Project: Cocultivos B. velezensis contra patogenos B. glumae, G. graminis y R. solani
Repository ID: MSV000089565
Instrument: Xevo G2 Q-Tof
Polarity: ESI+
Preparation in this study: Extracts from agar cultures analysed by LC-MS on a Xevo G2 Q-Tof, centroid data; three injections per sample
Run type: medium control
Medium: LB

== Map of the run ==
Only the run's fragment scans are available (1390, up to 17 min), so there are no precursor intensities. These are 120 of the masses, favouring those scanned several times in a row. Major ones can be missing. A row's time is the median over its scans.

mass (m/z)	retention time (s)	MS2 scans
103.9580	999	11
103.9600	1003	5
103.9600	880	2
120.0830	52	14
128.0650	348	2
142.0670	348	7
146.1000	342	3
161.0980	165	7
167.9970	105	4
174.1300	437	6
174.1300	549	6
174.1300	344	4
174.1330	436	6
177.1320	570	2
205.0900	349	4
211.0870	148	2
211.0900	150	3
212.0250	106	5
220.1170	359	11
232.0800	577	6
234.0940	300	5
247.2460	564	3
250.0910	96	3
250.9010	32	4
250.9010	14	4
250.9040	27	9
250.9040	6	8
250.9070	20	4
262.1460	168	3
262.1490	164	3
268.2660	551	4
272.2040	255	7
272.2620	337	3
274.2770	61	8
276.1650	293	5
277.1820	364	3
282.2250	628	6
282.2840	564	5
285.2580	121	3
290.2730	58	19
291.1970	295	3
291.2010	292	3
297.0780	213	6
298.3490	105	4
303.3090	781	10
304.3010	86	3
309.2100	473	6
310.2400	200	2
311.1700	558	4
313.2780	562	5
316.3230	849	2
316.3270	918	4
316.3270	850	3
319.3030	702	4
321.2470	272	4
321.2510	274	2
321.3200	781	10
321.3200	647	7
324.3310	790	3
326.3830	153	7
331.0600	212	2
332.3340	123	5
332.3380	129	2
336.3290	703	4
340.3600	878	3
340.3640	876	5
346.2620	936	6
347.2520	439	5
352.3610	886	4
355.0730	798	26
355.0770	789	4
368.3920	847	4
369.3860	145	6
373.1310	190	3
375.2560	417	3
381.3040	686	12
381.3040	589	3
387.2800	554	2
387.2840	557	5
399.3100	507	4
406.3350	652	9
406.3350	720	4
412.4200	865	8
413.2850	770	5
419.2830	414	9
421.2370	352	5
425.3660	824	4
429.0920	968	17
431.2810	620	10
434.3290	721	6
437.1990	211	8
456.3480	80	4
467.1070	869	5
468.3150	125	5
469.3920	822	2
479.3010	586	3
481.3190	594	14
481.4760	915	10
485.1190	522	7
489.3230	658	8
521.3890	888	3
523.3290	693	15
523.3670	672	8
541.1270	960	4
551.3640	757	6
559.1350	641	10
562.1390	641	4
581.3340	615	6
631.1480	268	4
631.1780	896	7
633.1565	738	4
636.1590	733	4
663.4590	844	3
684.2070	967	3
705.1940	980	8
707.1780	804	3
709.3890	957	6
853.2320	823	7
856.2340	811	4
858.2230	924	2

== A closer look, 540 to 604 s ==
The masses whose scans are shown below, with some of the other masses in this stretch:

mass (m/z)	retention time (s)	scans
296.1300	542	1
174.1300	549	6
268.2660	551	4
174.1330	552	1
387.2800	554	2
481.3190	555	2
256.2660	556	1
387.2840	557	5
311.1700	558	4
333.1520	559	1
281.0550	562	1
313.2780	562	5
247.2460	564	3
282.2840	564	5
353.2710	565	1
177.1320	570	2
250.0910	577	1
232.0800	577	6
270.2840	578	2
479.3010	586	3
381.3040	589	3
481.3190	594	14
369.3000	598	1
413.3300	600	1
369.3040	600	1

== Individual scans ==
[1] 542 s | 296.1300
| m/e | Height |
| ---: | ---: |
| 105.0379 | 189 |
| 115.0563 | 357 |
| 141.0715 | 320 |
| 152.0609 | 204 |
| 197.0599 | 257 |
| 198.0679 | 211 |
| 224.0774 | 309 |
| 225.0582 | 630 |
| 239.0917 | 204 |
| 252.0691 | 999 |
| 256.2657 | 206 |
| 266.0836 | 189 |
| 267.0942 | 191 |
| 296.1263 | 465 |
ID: Best ion formula, uncertain: C18H18NO3+. Some main peaks are unassigned, so the spectrum may be mixed.

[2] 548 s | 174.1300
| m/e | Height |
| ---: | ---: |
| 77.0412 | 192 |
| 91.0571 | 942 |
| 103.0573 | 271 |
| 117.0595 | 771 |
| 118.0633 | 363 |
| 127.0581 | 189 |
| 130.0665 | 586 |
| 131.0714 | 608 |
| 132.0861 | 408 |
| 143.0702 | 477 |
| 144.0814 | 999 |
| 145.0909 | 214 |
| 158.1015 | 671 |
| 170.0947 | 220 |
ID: Fragments with one fitting formula: 144.0814 C10H10N+, 130.0665 C9H8N+. No formula scored well. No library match.

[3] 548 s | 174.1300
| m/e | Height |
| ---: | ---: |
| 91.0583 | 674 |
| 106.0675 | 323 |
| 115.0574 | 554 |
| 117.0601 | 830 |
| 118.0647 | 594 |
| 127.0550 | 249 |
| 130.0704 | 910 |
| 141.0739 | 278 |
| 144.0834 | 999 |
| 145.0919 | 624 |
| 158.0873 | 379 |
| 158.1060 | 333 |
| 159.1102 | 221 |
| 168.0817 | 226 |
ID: Neutral losses: C5H8 to 106.0675. No formula scored well. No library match.

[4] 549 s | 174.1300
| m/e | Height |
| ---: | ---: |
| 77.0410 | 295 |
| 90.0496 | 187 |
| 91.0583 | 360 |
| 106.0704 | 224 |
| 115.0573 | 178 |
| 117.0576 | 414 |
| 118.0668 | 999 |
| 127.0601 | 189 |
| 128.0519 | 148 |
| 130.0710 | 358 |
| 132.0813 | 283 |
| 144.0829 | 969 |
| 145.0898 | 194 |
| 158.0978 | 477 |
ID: Neutral losses: C4H8 to 118.0668. Fragments with one fitting formula: 158.0978 C11H12N+, 132.0813 C9H10N+. No formula scored well. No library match.

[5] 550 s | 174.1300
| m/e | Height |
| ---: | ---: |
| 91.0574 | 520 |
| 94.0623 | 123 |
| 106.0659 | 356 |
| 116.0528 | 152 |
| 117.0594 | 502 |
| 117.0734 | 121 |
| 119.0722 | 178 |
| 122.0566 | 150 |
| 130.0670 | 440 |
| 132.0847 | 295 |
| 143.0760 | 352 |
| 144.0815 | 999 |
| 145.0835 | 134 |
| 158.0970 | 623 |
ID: Neutral losses: C5H8 to 106.0659. Fragments with one fitting formula: 158.0970 C11H12N+, 144.0815 C10H10N+, 106.0659 C7H8N+. No formula scored well. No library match.

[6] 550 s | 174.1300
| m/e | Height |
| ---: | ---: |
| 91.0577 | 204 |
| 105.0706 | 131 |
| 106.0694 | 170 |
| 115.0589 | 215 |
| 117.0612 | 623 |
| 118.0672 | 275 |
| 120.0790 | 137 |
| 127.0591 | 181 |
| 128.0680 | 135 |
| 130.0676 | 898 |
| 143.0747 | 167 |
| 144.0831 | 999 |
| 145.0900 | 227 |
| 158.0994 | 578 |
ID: Fragments with one fitting formula: 105.0706 C8H9+. No formula scored well. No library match.

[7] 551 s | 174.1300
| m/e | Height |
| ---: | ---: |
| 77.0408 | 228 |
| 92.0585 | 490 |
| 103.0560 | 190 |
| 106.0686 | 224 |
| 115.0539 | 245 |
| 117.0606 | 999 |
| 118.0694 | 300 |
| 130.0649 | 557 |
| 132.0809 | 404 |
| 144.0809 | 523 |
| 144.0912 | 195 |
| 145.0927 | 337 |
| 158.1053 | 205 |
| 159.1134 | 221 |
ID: No formula scored well. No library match.

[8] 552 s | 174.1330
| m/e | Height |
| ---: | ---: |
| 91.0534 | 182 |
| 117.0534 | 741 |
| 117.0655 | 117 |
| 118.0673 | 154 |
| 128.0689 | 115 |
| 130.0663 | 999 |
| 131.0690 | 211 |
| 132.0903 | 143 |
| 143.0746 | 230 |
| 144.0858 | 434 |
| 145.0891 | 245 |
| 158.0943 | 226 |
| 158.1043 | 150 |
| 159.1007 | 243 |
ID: No formula scored well. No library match.

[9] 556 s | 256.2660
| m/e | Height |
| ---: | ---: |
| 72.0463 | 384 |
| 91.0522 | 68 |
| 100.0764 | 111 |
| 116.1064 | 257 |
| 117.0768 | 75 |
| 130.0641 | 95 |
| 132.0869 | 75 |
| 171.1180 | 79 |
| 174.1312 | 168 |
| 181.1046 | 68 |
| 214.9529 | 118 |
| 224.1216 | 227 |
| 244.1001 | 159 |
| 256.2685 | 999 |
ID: Fragments with one fitting formula: 100.0764 C5H10NO+. No formula scored well. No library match.

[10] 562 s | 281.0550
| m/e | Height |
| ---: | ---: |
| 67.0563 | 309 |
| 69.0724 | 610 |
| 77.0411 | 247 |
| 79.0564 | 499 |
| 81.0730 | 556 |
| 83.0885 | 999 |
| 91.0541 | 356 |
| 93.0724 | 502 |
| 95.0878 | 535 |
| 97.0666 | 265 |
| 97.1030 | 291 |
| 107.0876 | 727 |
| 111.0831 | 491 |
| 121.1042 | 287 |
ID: Fragments with one fitting formula: 91.0541 C7H7+. No formula scored well. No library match.

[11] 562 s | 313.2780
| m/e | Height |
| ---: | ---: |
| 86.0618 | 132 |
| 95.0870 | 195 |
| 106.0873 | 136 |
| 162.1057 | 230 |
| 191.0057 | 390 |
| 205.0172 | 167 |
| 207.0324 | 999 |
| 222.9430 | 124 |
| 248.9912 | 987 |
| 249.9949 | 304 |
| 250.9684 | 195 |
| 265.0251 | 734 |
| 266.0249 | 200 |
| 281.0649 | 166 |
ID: Best ion formula, uncertain: C19H37O3+. The call may need more than this one scan. Some main peaks are unassigned, so the spectrum may be mixed.

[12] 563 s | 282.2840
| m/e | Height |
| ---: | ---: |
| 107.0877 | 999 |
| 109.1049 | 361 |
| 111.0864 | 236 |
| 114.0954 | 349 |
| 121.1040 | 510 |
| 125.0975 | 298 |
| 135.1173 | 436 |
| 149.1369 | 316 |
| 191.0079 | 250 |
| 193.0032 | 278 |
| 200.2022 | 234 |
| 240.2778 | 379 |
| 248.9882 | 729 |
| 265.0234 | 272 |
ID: No formula scored well. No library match.

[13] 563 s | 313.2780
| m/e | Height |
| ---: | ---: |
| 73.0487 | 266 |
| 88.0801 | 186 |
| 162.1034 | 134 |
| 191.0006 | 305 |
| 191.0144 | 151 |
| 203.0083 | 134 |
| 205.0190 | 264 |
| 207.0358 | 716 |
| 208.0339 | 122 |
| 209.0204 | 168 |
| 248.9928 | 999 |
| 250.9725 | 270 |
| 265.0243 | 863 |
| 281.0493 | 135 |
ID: No formula scored well. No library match.

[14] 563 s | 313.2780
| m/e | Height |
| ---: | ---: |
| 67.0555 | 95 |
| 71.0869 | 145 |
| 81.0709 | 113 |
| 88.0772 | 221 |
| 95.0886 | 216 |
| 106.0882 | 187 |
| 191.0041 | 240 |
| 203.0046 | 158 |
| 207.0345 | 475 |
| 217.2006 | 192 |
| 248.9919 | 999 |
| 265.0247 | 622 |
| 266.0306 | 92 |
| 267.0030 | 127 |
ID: Best ion formula, uncertain: C19H37O3+. The call may need more than this one scan. Some main peaks are unassigned, so the spectrum may be mixed.

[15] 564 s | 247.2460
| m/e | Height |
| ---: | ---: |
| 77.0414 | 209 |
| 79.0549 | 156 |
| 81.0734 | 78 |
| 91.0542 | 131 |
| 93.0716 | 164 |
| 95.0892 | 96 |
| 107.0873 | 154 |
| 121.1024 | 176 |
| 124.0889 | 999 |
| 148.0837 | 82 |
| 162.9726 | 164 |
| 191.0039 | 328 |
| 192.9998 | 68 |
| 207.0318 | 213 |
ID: No formula scored well. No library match.

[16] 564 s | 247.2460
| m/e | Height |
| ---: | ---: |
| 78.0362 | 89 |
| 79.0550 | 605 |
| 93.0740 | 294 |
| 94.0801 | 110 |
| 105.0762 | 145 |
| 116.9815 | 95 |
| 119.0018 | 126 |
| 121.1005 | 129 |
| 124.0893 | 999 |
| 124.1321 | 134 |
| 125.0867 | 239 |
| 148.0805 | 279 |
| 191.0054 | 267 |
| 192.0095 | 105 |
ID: No formula scored well. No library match.

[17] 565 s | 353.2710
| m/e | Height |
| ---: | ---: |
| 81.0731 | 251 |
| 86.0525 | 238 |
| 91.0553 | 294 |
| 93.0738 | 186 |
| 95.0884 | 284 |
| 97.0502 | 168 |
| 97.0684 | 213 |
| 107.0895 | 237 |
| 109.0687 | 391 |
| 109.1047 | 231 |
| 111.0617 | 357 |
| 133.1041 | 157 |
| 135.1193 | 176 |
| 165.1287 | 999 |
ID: Ion formula C21H37O4+; adduct and structure open. Some main peaks are unassigned, so the spectrum may be mixed.

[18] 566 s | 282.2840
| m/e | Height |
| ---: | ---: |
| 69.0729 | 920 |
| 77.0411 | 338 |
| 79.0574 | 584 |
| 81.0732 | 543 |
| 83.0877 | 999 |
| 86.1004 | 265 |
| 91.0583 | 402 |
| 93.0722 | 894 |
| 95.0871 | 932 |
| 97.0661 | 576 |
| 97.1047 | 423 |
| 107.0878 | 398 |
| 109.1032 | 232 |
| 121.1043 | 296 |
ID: No formula scored well. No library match.

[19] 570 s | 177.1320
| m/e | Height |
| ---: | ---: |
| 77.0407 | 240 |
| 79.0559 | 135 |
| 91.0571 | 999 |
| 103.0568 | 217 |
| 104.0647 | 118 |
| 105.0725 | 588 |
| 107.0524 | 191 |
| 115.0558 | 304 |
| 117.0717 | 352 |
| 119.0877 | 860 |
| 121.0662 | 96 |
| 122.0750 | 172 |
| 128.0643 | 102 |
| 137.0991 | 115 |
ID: No formula scored well. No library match.

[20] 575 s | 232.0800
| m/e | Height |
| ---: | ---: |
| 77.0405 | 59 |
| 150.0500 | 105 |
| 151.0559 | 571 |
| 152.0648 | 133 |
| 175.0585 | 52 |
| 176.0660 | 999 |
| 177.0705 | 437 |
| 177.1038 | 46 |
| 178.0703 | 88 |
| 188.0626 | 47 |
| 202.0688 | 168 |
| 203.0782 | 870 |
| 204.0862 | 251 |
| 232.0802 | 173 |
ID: Neutral losses: CH2O to 202.0688. Ranked ion formulas (unconfirmed): C13H14NOS+ 0.30. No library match.

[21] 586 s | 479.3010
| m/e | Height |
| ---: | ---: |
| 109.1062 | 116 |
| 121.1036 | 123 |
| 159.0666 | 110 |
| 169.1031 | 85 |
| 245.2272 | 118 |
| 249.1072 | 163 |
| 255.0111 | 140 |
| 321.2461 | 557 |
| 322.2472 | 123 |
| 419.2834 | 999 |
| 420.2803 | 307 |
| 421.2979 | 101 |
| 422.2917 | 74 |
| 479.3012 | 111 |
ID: Best ion formula, uncertain: C25H44NaO7+. Confidence 0.52.
Peak assignments: 159.0666 = C7H11O4+ | 169.1031 = C13H13+ | 245.2272 = C18H29+ | 321.2461 = C20H33O3+ | 419.2834 = C25H39O5+ | 421.2979 = C25H41O5+ | 479.3012 = C25H44NaO7+ precursor

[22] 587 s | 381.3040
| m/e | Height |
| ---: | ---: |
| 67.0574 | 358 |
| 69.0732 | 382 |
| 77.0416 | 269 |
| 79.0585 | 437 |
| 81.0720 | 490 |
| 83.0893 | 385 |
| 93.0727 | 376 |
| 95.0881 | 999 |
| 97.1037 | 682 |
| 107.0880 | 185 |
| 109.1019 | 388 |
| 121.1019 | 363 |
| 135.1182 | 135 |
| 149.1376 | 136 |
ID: Ion C23H41O4+, likely [M+H]+ of C23H40O4; structure open. Some main peaks are unassigned, so the spectrum may be mixed.

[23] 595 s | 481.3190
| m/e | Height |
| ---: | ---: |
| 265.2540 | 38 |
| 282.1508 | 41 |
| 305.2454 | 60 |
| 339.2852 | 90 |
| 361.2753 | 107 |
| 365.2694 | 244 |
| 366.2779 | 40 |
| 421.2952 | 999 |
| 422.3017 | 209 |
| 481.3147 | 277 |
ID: Tentatively CCCCCCCCCCCCCCCC(CC(=O)OC(CO)COC(C)=O)OC(C)=O or a related isomer (C25H46O7, [M+Na]+). Confidence 0.51.
Peak assignments: 365.2694 = C20H38NaO4+ | 421.2952 = C23H42NaO5+ | 481.3147 = C25H46NaO7+ precursor
Possible structures for C25H46O7 [M+Na]+ (probability): CCCCCCCCCCCCCCCC(CC(=O)OC(CO)COC(C)=O)OC(C)=O, p=0.16 | none of these, p=0.84

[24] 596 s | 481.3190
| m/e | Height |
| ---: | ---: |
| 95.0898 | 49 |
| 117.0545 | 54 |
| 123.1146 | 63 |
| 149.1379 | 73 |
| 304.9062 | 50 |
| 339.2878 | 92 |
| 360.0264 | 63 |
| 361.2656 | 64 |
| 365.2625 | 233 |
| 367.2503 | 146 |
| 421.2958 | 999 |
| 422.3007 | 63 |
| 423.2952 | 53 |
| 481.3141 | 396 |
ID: Tentatively CCCCCCCCCCCCCCCC(CC(=O)OC(CO)COC(C)=O)OC(C)=O or a related isomer (C25H46O7, [M+Na]+). This scan alone may not settle the call. Confidence 0.50.
Peak assignments: 117.0545 = C5H9O3+ | 339.2878 = C19H40NaO3+ | 367.2503 = C21H35O5+ | 421.2958 = C23H42NaO5+ | 481.3141 = C25H46NaO7+ precursor
Possible structures for C25H46O7 [M+Na]+ (probability): CCCCCCCCCCCCCCCC(CC(=O)OC(CO)COC(C)=O)OC(C)=O, p=0.15 | none of these, p=0.85

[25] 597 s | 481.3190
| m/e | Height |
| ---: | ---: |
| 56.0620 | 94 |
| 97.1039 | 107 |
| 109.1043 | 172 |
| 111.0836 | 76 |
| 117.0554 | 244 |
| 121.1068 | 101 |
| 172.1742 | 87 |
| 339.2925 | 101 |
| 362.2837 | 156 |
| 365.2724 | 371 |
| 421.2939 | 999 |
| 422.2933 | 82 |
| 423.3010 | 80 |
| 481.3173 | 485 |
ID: Ion C25H46NaO7+, likely [M+Na]+ of C25H46O7; structure open. This scan alone may not settle the call. Confidence 0.89.
Peak assignments: 117.0554 = C5H9O3+ | 339.2925 = C21H39O3+ | 362.2837 = C23H38O3+• | 365.2724 = C22H37O4+ | 421.2939 = C23H42NaO5+ | 481.3173 = C25H46NaO7+ precursor
Possible structures for C25H46O7 [M+Na]+ (probability): CCCCCCCCCCCCCCCC(CC(=O)OC(CO)COC(C)=O)OC(C)=O, p=0.13 | none of these, p=0.87

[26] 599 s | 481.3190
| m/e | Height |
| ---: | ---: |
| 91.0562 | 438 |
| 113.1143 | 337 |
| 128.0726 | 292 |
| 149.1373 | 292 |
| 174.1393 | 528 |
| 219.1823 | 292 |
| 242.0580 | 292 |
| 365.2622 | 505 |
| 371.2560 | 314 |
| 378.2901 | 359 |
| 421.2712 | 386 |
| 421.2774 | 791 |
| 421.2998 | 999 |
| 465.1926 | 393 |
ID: Best ion formula, uncertain: C25H46NaO7+. This scan alone may not settle the call.

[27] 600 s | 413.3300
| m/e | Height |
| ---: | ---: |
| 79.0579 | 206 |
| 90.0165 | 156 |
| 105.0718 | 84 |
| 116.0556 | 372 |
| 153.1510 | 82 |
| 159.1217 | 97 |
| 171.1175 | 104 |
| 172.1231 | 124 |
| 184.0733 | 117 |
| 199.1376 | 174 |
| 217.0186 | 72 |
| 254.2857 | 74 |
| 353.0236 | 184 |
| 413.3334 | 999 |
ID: Fragments with one fitting formula: 171.1175 C13H15+. No formula scored well. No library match.

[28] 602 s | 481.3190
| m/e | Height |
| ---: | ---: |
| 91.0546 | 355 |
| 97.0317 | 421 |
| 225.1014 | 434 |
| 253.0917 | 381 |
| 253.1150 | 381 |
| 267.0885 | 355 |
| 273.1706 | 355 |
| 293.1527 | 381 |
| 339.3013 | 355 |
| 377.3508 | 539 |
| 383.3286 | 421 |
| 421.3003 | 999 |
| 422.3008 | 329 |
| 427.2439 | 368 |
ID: Best ion formula, uncertain: C25H46NaO7+. This scan alone may not settle the call.

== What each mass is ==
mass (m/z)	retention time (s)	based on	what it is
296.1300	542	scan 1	tentatively C18H18NO3+ (the spectrum may be mixed)
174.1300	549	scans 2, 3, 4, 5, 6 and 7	unknown
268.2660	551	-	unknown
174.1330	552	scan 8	unknown
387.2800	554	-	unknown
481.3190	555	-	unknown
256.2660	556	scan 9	unknown
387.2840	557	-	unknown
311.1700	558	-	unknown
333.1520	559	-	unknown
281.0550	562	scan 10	unknown
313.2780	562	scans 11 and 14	tentatively C19H37O3+ (the spectrum may be mixed)
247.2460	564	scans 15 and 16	unknown
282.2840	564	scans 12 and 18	unknown
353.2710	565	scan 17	probably C21H37O4+ (the spectrum may be mixed)
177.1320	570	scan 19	unknown
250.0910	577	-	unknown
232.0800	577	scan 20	unknown
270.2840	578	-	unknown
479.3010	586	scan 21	tentatively C25H44NaO7+
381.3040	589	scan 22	probably C23H40O4 [M+H]+ (the spectrum may be mixed)
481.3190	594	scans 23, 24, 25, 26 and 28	tentatively CCCCCCCCCCCCCCCC(CC(=O)OC(CO)COC(C)=O)OC(C)=O or an isomer, C25H46O7 [M+Na]+
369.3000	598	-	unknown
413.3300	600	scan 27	unknown
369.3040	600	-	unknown